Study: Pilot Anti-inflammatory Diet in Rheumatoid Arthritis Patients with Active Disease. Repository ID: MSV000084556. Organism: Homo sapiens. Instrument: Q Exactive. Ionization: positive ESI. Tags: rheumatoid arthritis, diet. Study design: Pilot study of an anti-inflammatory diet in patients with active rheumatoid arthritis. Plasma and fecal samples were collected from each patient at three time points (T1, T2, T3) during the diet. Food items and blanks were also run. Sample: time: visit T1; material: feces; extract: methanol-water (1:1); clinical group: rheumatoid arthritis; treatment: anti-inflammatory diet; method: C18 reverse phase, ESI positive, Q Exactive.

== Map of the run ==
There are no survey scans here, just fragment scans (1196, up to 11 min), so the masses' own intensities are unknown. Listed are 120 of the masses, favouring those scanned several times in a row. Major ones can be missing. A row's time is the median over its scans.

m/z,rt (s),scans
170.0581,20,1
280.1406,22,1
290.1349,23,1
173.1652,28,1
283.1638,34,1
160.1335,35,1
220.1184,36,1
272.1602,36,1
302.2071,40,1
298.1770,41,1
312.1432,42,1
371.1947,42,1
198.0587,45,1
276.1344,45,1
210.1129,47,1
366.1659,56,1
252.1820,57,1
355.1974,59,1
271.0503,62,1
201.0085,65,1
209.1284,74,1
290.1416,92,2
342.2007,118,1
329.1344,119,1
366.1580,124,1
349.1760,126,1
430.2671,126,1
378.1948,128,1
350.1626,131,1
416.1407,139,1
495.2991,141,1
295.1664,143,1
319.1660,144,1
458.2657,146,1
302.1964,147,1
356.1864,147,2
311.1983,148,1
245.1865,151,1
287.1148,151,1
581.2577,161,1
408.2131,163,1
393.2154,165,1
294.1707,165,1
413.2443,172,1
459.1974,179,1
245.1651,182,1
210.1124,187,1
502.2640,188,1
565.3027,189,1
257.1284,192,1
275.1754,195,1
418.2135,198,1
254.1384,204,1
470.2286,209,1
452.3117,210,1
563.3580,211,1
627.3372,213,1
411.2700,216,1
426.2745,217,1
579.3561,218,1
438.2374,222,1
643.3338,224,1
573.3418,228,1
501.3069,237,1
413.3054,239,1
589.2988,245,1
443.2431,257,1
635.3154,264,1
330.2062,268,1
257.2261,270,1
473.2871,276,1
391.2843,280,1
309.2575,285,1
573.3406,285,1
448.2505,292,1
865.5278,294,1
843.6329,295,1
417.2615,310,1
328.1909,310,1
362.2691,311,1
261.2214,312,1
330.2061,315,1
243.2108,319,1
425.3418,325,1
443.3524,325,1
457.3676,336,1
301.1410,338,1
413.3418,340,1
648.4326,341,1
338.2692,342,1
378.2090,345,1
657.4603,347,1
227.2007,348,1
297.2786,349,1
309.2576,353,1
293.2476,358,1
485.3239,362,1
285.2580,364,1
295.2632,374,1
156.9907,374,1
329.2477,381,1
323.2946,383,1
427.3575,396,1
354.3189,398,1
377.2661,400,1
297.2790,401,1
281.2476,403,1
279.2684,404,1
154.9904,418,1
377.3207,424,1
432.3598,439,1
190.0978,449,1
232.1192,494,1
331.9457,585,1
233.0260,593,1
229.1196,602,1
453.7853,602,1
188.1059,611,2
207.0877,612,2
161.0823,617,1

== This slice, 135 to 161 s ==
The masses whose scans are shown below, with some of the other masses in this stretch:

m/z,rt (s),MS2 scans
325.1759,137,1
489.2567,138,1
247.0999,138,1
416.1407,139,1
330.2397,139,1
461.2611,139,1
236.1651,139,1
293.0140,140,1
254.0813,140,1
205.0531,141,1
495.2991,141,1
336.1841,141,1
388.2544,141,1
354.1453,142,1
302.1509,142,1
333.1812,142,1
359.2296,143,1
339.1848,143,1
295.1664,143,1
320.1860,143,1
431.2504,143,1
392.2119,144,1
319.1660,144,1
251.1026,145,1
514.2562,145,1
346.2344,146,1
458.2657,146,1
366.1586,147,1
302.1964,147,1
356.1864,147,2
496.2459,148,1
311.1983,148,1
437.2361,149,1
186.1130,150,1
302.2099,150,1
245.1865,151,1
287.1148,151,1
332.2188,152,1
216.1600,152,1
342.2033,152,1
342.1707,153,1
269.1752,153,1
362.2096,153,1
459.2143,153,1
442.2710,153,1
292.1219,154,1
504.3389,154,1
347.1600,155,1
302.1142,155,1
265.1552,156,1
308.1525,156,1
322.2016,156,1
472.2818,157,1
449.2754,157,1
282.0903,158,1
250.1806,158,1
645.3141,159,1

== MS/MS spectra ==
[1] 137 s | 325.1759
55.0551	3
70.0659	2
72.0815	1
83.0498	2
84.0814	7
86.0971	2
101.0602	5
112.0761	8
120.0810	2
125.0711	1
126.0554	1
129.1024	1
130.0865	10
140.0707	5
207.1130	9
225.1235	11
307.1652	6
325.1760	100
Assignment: Tentative composition C16H25N2O5+. (p = 0.56).
Assigned peaks:
- m/z 55.0551 C4H7+
- m/z 70.0659 C4H8N+
- m/z 72.0815 C4H10N+
- m/z 83.0498 C5H7O+
- m/z 84.0814 C5H10N+
- m/z 86.0971 C5H12N+
- m/z 101.0602 C5H9O2+
- m/z 112.0761 C6H10NO+
- m/z 120.0810 C8H10N+
- m/z 125.0711 C6H9N2O+
- m/z 126.0554 C6H8NO2+ loss of C10H17NO3
- m/z 129.1024 C6H13N2O+ loss of C10H12O4
- m/z 130.0865 C6H12NO2+ loss of C10H13NO3
- m/z 140.0707 C7H10NO2+ loss of C9H15NO3
- m/z 207.1130 C11H15N2O2+ loss of C5H10O3
- m/z 225.1235 C11H17N2O3+ loss of C5H8O2
- m/z 307.1652 C16H23N2O4+ loss of H2O
- m/z 325.1760 C16H25N2O5+ (precursor)

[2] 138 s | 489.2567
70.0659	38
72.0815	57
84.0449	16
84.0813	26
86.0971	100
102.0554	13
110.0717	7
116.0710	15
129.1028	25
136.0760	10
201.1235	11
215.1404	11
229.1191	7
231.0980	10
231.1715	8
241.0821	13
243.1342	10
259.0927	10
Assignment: Likely formula C21H36N4O9 ([M+H]+, ion C21H37N4O9+). (p = 0.97). Class: Polypeptides.
Assigned peaks:
- m/z 70.0659 C4H8N+
- m/z 72.0815 C4H10N+
- m/z 84.0449 C4H6NO+
- m/z 84.0813 C5H10N+
- m/z 86.0971 C5H12N+
- m/z 102.0554 C4H8NO2+
- m/z 110.0717 C5H8N3+
- m/z 116.0710 C5H10NO2+
- m/z 129.1028 C6H13N2O+
- m/z 136.0760 C8H10NO+
- m/z 201.1235 C9H17N2O3+
- m/z 215.1404 C10H19N2O3+
- m/z 229.1191 C10H17N2O4+
- m/z 231.0980 C9H15N2O5+
- m/z 231.1715 C11H23N2O3+
- m/z 241.0821 C10H13N2O5+
- m/z 243.1342 C11H19N2O4+
- m/z 259.0927 C10H15N2O6+

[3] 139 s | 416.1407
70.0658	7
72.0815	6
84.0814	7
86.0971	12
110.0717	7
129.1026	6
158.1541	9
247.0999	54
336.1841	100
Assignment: [M+H]+ of C18H26ClN3O4S, probably CCN(CCCC(C)Nc1ccnc2cc(Cl)ccc12)CCOS(=O)(=O)O. (p = 0.73). Class: Quinolines and derivatives.
Assigned peaks:
- m/z 70.0658 C4H8N+
- m/z 72.0815 C4H10N+
- m/z 84.0814 C5H10N+
- m/z 86.0971 C5H12N+
- m/z 110.0717 C5H8N3+
- m/z 129.1026 C6H13N2O+
- m/z 158.1541 C9H20NO+
- m/z 336.1841 C18H27ClN3O+ (piece *OCCN(CC)CCCC(C)Nc1ccnc2cc(Cl)ccc12)
Structure candidates for C18H26ClN3O4S [M+H]+, most likely first:
- CCN(CCCC(C)Nc1ccnc2cc(Cl)ccc12)CCOS(=O)(=O)O (0.73)
- other (0.27)

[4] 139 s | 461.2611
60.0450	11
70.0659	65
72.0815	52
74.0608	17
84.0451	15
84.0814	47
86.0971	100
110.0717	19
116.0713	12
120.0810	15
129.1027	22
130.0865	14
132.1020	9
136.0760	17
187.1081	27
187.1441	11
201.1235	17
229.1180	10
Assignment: The ion is C20H37N4O8+. (p = 0.97).
Assigned peaks:
- m/z 60.0450 C2H6NO+
- m/z 70.0659 C4H8N+
- m/z 72.0815 C4H10N+
- m/z 74.0608 C3H8NO+
- m/z 84.0451 C4H6NO+
- m/z 84.0814 C5H10N+
- m/z 86.0971 C5H12N+
- m/z 110.0717 C5H8N3+
- m/z 116.0713 C5H10NO2+
- m/z 120.0810 C8H10N+
- m/z 129.1027 C6H13N2O+
- m/z 130.0865 C6H12NO2+
- m/z 132.1020 C6H14NO2+
- m/z 136.0760 C8H10NO+
- m/z 187.1081 C8H15N2O3+
- m/z 187.1441 C9H19N2O2+
- m/z 201.1235 C9H17N2O3+

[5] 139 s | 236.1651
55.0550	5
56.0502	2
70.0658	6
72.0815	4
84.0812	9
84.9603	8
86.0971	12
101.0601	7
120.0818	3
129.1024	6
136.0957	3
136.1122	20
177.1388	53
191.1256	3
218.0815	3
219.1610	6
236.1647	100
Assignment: The ion is C14H22NO2+.

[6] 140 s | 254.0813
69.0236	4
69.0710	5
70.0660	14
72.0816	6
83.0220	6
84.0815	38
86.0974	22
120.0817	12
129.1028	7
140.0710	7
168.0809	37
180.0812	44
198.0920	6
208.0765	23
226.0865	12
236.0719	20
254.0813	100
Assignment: The ion is C15H12NO3+. (p = 0.99).
Assigned peaks:
- m/z 168.0809 C12H10N+ loss of C3H2O3
- m/z 180.0812 C13H10N+ loss of C2H2O3
- m/z 198.0920 C13H12NO+ loss of C2O2
- m/z 208.0765 C14H10NO+ loss of CH2O2
- m/z 226.0865 C14H12NO2+ loss of CO
- m/z 236.0719 C15H10NO2+ loss of H2O
- m/z 254.0813 C15H12NO3+ (precursor)

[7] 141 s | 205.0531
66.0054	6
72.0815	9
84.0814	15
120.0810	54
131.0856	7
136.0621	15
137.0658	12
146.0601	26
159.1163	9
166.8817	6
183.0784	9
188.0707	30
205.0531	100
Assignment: Unknown.

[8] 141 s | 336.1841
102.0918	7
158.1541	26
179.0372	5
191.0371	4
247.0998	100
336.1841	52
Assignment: Putatively Hydroxychloroquine (C18H26ClN3O, [M+H]+): CCN(CCO)CCCC(C)Nc1ccnc2cc(Cl)ccc12 Isomers are not excluded. (Organoheterocyclic compounds / Quinolines and derivatives).
Assigned peaks:
- m/z 102.0918 C5H12NO+ (piece *CN(CC)CCO)
- m/z 158.1541 C9H20NO+ (piece *C(C)CCCN(CC)CCO)
- m/z 179.0372 C9H8ClN2+ (piece *Nc1ccnc2cc(Cl)ccc12)
- m/z 191.0371 C10H8ClN2+ loss of C8H19NO
- m/z 247.0998 C14H16ClN2+ (piece *CCCC(C)Nc1ccnc2cc(Cl)ccc12)
- m/z 336.1841 C18H27ClN3O+ (precursor)

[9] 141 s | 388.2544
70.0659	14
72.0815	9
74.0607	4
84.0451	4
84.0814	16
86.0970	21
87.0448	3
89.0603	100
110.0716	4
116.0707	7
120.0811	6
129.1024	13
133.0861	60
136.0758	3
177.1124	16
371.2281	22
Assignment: The ion is C16H38NO9+. (p = 0.99). Class: Organooxygen compounds.
Assigned peaks:
- m/z 89.0603 C4H9O2+
- m/z 133.0861 C6H13O3+
- m/z 177.1124 C8H17O4+
- m/z 371.2281 C16H35O9+ loss of NH3

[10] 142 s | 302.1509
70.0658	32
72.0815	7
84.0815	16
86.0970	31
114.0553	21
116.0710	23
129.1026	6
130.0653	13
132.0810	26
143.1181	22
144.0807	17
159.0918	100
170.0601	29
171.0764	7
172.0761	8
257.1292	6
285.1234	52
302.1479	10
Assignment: Likely trp-pro, NC(Cc1c[nH]c2ccccc12)C(=O)N1CCCC1C(=O)O or a close isomer (C16H19N3O3, [M+H]+). (p = 0.79). Class: Carboxylic acids and derivatives.
Assigned peaks:
- m/z 70.0658 C4H8N+
- m/z 72.0815 C4H10N+
- m/z 84.0815 C5H10N+
- m/z 86.0970 C5H12N+
- m/z 114.0553 C5H8NO2+ loss of C11H12N2O
- m/z 116.0710 C5H10NO2+ loss of C11H10N2O
- m/z 129.1026 C6H13N2O+ loss of C10H7NO2
- m/z 130.0653 C9H8N+ loss of C7H12N2O3
- m/z 132.0810 C9H10N+ loss of C7H10N2O3
- m/z 143.1181 C7H15N2O+ loss of C9H5NO2
- m/z 144.0807 C10H10N+ loss of C6H10N2O3
- m/z 159.0918 C10H11N2+ loss of C6H9NO3
- m/z 170.0601 C11H8NO+ loss of C5H12N2O2
- m/z 171.0764 C7H11N2O3+ loss of C9H9N
- m/z 172.0761 C11H10NO+ loss of C5H10N2O2
- m/z 257.1292 C15H17N2O2+ loss of CH3NO
- m/z 285.1234 C16H17N2O3+ loss of NH3
- m/z 302.1479 C16H20N3O3+ (precursor)

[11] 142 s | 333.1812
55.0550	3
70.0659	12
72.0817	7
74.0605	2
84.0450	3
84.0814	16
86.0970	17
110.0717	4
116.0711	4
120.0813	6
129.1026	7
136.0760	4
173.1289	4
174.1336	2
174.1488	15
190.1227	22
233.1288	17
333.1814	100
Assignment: Tentative composition C18H25N2O4+. (p = 0.75).
Assigned peaks:
- m/z 55.0550 C4H7+
- m/z 70.0659 C4H8N+
- m/z 72.0817 C4H10N+
- m/z 74.0605 C3H8NO+
- m/z 84.0450 C4H6NO+
- m/z 84.0814 C5H10N+
- m/z 86.0970 C5H12N+
- m/z 116.0711 C5H10NO2+
- m/z 120.0813 C8H10N+
- m/z 129.1026 C6H13N2O+
- m/z 136.0760 C8H10NO+ loss of C10H15NO3
- m/z 173.1289 C8H17N2O2+ loss of C10H8O2
- m/z 174.1488 C9H20NO2+ loss of C9H5NO2
- m/z 190.1227 C12H16NO+ loss of C6H9NO3
- m/z 233.1288 C13H17N2O2+ loss of C5H8O2
- m/z 333.1814 C18H25N2O4+ (precursor)
Structure candidates for C18H24N2O4 [M+H]+, most likely first:
- CC(C)C(NC(=O)Cc1ccccc1)C(=O)N1CCCC1C(=O)O (0.16)
- other (0.84)

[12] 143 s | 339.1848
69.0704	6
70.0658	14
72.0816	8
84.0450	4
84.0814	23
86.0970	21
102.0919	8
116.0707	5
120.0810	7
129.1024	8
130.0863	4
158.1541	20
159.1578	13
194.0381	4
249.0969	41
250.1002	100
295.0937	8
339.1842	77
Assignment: Fragments with one fitting formula: 129.1024 C6H13N2O+, 120.0810 C8H10N+, 116.0707 C5H10NO2+, 102.0919 C5H12NO+, 86.0970 C5H12N+, 84.0814 C5H10N+, 72.0816 C4H10N+, 70.0658 C4H8N+, 69.0704 C5H9+. Commonly read as 86.0970 (leucine or isoleucine immonium), 84.0814 (lysine or pipecolate immonium), though other structures fit.

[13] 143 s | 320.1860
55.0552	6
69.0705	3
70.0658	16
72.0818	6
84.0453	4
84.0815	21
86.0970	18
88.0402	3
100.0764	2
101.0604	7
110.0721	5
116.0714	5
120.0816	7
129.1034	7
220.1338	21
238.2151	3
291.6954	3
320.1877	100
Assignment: The ion is C18H26NO4+. (p = 0.94).
Assigned peaks:
- m/z 55.0552 C4H7+
- m/z 69.0705 C5H9+
- m/z 70.0658 C4H8N+
- m/z 72.0818 C4H10N+
- m/z 84.0453 C4H6NO+
- m/z 84.0815 C5H10N+
- m/z 86.0970 C5H12N+
- m/z 88.0402 C3H6NO2+
- m/z 100.0764 C5H10NO+
- m/z 101.0604 C5H9O2+
- m/z 116.0714 C5H10NO2+
- m/z 120.0816 C8H10N+
- m/z 220.1338 C13H18NO2+ loss of C5H8O2
- m/z 320.1877 C18H26NO4+ (precursor)

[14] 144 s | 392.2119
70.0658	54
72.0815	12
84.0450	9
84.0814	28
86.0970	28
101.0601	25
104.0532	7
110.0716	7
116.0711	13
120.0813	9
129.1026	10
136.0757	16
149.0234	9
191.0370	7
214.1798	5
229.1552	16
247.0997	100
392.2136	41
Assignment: Fragments with one fitting formula: 129.1026 C6H13N2O+, 120.0813 C8H10N+, 116.0711 C5H10NO2+, 110.0716 C5H8N3+, 101.0601 C5H9O2+, 86.0970 C5H12N+, 84.0814 C5H10N+, 84.0450 C4H6NO+, 72.0815 C4H10N+, 70.0658 C4H8N+. Commonly read as 86.0970 (leucine or isoleucine immonium), 84.0814 (lysine or pipecolate immonium), 70.0658 (proline immonium), though other structures fit.

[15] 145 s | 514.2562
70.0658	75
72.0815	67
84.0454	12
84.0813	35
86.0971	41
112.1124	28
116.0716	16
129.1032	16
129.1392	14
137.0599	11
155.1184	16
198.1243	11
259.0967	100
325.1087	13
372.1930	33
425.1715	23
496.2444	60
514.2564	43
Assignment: Fragments with one fitting formula: 155.1184 C8H15N2O+, 129.1392 C7H17N2+, 129.1032 C6H13N2O+, 116.0716 C5H10NO2+, 112.1124 C7H14N+, 86.0971 C5H12N+, 84.0813 C5H10N+, 72.0815 C4H10N+, 70.0658 C4H8N+. Commonly read as 86.0971 (leucine or isoleucine immonium), 84.0813 (lysine or pipecolate immonium), 70.0658 (proline immonium), though other structures fit. Candidate ion formulas, none certain: C27H36N3O7+ 0.21.

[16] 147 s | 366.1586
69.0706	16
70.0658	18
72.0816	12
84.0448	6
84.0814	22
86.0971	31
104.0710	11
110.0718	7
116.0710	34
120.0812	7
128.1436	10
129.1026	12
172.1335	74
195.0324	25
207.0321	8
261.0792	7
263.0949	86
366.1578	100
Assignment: Fragments with one fitting formula: 129.1026 C6H13N2O+, 128.1436 C8H18N+, 120.0812 C8H10N+, 116.0710 C5H10NO2+, 110.0718 C5H8N3+, 104.0710 C4H10NO2+, 86.0971 C5H12N+, 84.0814 C5H10N+, 84.0448 C4H6NO+, 72.0816 C4H10N+, 70.0658 C4H8N+, 69.0706 C5H9+. Commonly read as 86.0971 (leucine or isoleucine immonium), 84.0814 (lysine or pipecolate immonium), 70.0658 (proline immonium), though other structures fit. Candidate ion formulas, none certain: C15H28NO7S+ 0.43.

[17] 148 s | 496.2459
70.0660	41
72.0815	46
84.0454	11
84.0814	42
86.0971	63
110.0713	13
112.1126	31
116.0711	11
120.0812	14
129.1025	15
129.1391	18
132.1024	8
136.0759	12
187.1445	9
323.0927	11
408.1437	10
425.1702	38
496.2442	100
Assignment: Likely formula C27H33N3O6 ([M+H]+, ion C27H34N3O6+). A better scan would help confirm this. (p = 0.85).
Assigned peaks:
- m/z 70.0660 C4H8N+
- m/z 72.0815 C4H10N+
- m/z 84.0454 C4H6NO+
- m/z 84.0814 C5H10N+
- m/z 86.0971 C5H12N+
- m/z 110.0713 C5H8N3+
- m/z 112.1126 C7H14N+
- m/z 116.0711 C5H10NO2+
- m/z 120.0812 C8H10N+
- m/z 129.1025 C6H13N2O+
- m/z 129.1391 C7H17N2+
- m/z 132.1024 C6H14NO2+
- m/z 136.0759 C8H10NO+
- m/z 187.1445 C9H19N2O2+
- m/z 323.0927 C19H15O5+ loss of C8H19N3O
- m/z 496.2442 C27H34N3O6+ (precursor)

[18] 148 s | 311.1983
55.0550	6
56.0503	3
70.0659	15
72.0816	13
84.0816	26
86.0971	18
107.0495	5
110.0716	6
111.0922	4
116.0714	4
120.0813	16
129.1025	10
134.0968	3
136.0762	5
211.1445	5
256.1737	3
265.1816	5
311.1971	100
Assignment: Tentative composition C16H27N2O4+. The call may need more than this one scan. (p = 0.50).
Assigned peaks:
- m/z 55.0550 C4H7+
- m/z 56.0503 C3H6N+
- m/z 70.0659 C4H8N+
- m/z 72.0816 C4H10N+
- m/z 84.0816 C5H10N+
- m/z 86.0971 C5H12N+
- m/z 107.0495 C7H7O+
- m/z 111.0922 C6H11N2+
- m/z 116.0714 C5H10NO2+ loss of C11H17NO2
- m/z 120.0813 C8H10N+ loss of C8H17NO4
- m/z 129.1025 C6H13N2O+ loss of C10H14O3
- m/z 134.0968 C9H12N+ loss of C7H15NO4
- m/z 136.0762 C8H10NO+ loss of C8H17NO3
- m/z 211.1445 C11H19N2O2+ loss of C5H8O2
- m/z 311.1971 C16H27N2O4+ (precursor)

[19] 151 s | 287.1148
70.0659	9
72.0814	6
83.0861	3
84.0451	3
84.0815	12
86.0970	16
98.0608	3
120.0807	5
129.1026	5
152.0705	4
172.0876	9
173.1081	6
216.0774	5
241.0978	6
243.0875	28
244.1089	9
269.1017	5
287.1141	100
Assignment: [M+H]+ of C14H14N4O3, probably 10-(2-hydroxyethyl)-7,8-dimethylbenzo[g]pteridine-2,4-dione, Cc1cc2nc3c(=O)[nH]c(=O)nc-3n(CCO)c2cc1C. (p = 0.73). Class: Pteridines and derivatives.
Assigned peaks:
- m/z 70.0659 C4H8N+
- m/z 72.0814 C4H10N+
- m/z 83.0861 C6H11+
- m/z 84.0451 C4H6NO+
- m/z 84.0815 C5H10N+
- m/z 98.0608 C5H8NO+ loss of C9H7N3O2
- m/z 120.0807 C8H10N+ loss of C6H5N3O3
- m/z 152.0705 C8H10NO2+ loss of C6H5N3O
- m/z 172.0876 C10H10N3+ loss of C4H5NO3
- m/z 173.1081 C11H13N2+ loss of C3H2N2O3
- m/z 216.0774 C11H10N3O2+ loss of C3H5NO
- m/z 243.0875 C12H11N4O2+ loss of C2H4O
- m/z 244.1089 C13H14N3O2+ loss of HNCO
- m/z 287.1141 C14H15N4O3+ (precursor)
Structure candidates for C14H14N4O3 [M+H]+, most likely first:
- 10-(2-hydroxyethyl)-7,8-dimethylbenzo[g]pteridine-2,4-dione, Cc1cc2nc3c(=O)[nH]c(=O)nc-3n(CCO)c2cc1C (0.73)
- other (0.27)

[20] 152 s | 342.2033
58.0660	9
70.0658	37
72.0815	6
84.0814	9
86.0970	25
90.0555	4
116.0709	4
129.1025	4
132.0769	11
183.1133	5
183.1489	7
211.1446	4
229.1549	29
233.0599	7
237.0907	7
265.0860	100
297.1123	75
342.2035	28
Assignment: Tentative composition C16H28N3O5+. The call may need more than this one scan. Much of the strong signal is not assigned to this ion.

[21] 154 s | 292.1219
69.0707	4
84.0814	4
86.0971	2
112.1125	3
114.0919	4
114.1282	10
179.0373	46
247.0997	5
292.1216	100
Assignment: Likely formula C15H18ClN3O ([M+H]+, ion C15H19ClN3O+). (p = 0.83).
Assigned peaks:
- m/z 69.0707 C5H9+
- m/z 84.0814 C5H10N+
- m/z 86.0971 C5H12N+
- m/z 112.1125 C7H14N+ loss of C8H5ClN2O
- m/z 114.0919 C6H12NO+ loss of C9H7ClN2
- m/z 114.1282 C7H16N+ loss of C8H3ClN2O
- m/z 179.0373 C9H8ClN2+ loss of C6H11NO
- m/z 247.0997 C14H16ClN2+ loss of CH3NO
- m/z 292.1216 C15H19ClN3O+ (precursor)
Structure candidates for C15H18ClN3O [M+H]+, most likely first:
- CC(CCCNC=O)Nc1ccnc2cc(Cl)ccc12 (in silico) (0.14)
- other (0.86)

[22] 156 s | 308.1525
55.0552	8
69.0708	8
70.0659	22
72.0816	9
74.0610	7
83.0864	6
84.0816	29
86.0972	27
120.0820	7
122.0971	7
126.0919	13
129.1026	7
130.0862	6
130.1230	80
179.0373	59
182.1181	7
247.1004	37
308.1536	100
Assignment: [M+H]+ of C16H22ClN3O; best candidate, uncertain: Cletoquine, CC(CCCNCCO)Nc1ccnc2cc(Cl)ccc12. (p = 0.65). Class: Quinolines and derivatives.
Assigned peaks:
- m/z 55.0552 C4H7+
- m/z 69.0708 C5H9+
- m/z 70.0659 C4H8N+
- m/z 72.0816 C4H10N+
- m/z 74.0610 C3H8NO+
- m/z 83.0864 C6H11+
- m/z 84.0816 C5H10N+
- m/z 86.0972 C5H12N+
- m/z 120.0820 C8H10N+ loss of C8H13ClN2O
- m/z 122.0971 C8H12N+ loss of C8H11ClN2O
- m/z 126.0919 C7H12NO+ loss of C9H11ClN2
- m/z 129.1026 C6H13N2O+ loss of C10H10ClN
- m/z 130.1230 C7H16NO+ loss of C9H7ClN2
- m/z 179.0373 C9H8ClN2+ loss of C7H15NO
- m/z 247.1004 C14H16ClN2+ loss of C2H7NO
- m/z 308.1536 C16H23ClN3O+ (precursor)
Structure candidates for C16H22ClN3O [M+H]+, most likely first:
- Cletoquine, CC(CCCNCCO)Nc1ccnc2cc(Cl)ccc12 (0.65)
- other (0.35)

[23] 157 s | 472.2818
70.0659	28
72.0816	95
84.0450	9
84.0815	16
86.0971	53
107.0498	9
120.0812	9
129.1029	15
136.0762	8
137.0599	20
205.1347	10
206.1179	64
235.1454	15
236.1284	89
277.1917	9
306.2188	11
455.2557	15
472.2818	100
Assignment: Likely formula C26H37N3O5 ([M+H]+, ion C26H38N3O5+). (p = 0.83). Class: Phenols. A better scan would help confirm this.
Assigned peaks:
- m/z 70.0659 C4H8N+
- m/z 72.0816 C4H10N+
- m/z 84.0450 C4H6NO+
- m/z 84.0815 C5H10N+
- m/z 86.0971 C5H12N+
- m/z 107.0498 C7H7O+
- m/z 120.0812 C8H10N+
- m/z 129.1029 C6H13N2O+
- m/z 136.0762 C8H10NO+
- m/z 137.0599 C8H9O2+
- m/z 205.1347 C12H17N2O+
- m/z 206.1179 C12H16NO2+
- m/z 235.1454 C13H19N2O2+
- m/z 236.1284 C13H18NO3+
- m/z 277.1917 C16H25N2O2+ loss of C10H13NO3
- m/z 306.2188 C17H28N3O2+ loss of C9H10O3
- m/z 455.2557 C26H35N2O5+ loss of NH3
- m/z 472.2818 C26H38N3O5+ (precursor)
Structure candidates for C26H37N3O5 [M+H]+, most likely first:
- COc1cc(CCC(=O)NCCCN(CCCCN)C(=O)CCc2ccc(O)cc2)ccc1O (in silico) (0.10)
- COc1cc(CCC(=O)N(CCCCN)CCCNC(=O)CCc2ccc(O)cc2)ccc1O (in silico) (0.04)
- other (0.86)

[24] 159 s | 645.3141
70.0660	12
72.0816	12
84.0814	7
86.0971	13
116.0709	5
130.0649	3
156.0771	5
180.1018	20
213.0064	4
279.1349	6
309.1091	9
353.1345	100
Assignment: Fragments with one fitting formula: 86.0971 C5H12N+, 84.0814 C5H10N+, 72.0816 C4H10N+, 70.0660 C4H8N+.

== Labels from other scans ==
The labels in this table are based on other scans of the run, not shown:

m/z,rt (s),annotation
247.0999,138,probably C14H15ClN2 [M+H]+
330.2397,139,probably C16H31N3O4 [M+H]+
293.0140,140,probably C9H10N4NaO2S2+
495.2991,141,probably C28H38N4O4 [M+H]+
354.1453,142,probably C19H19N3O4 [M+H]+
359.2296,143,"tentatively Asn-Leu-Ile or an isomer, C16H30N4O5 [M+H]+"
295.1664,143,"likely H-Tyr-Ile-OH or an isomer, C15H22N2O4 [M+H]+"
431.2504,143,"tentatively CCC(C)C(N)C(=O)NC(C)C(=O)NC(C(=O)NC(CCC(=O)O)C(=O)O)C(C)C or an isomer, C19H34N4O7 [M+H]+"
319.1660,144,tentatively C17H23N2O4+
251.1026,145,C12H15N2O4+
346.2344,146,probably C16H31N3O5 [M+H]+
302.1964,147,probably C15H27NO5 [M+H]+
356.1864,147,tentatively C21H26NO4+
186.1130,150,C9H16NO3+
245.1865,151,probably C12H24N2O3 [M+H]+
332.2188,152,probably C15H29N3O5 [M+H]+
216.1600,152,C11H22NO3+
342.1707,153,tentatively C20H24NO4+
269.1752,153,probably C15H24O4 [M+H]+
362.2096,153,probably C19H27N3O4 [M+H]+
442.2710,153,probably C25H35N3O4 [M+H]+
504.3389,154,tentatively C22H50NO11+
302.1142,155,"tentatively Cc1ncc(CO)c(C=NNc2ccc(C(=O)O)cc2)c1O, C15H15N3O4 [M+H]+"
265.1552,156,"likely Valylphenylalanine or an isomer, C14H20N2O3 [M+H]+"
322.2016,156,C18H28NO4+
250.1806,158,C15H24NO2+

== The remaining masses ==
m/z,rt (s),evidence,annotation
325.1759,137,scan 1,tentatively C16H25N2O5+
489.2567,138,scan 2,probably C21H36N4O9 [M+H]+
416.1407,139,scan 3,"likely CCN(CCCC(C)Nc1ccnc2cc(Cl)ccc12)CCOS(=O)(=O)O, C18H26ClN3O4S [M+H]+"
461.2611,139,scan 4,C20H37N4O8+
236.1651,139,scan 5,probably C14H22NO2+
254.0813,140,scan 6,C15H12NO3+
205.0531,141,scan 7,unlabelled
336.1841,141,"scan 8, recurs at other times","putatively Hydroxychloroquine, C18H26ClN3O [M+H]+ (perhaps background, or a peak's tail)"
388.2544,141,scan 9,C16H38NO9+
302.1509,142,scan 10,"likely trp-pro or an isomer, C16H19N3O3 [M+H]+"
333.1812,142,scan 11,tentatively C18H25N2O4+
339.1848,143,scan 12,unlabelled
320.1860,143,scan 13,C18H26NO4+
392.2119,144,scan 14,unlabelled
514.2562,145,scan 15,unlabelled
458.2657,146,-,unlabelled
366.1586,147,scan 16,unlabelled
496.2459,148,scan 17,probably C27H33N3O6 [M+H]+
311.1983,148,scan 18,tentatively C16H27N2O4+
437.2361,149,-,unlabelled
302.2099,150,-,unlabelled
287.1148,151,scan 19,"likely 10-(2-hydroxyethyl)-7,8-dimethylbenzo[g]pteridine-2,4-dione, C14H14N4O3 [M+H]+"
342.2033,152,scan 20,tentatively C16H28N3O5+ (the spectrum may be mixed)
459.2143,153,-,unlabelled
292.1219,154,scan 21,probably C15H18ClN3O [M+H]+
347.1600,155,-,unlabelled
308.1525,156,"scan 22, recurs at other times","tentatively Cletoquine, C16H22ClN3O [M+H]+ (perhaps background, or a peak's tail)"
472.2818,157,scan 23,probably C26H37N3O5 [M+H]+
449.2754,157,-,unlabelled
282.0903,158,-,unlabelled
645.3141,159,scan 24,unlabelled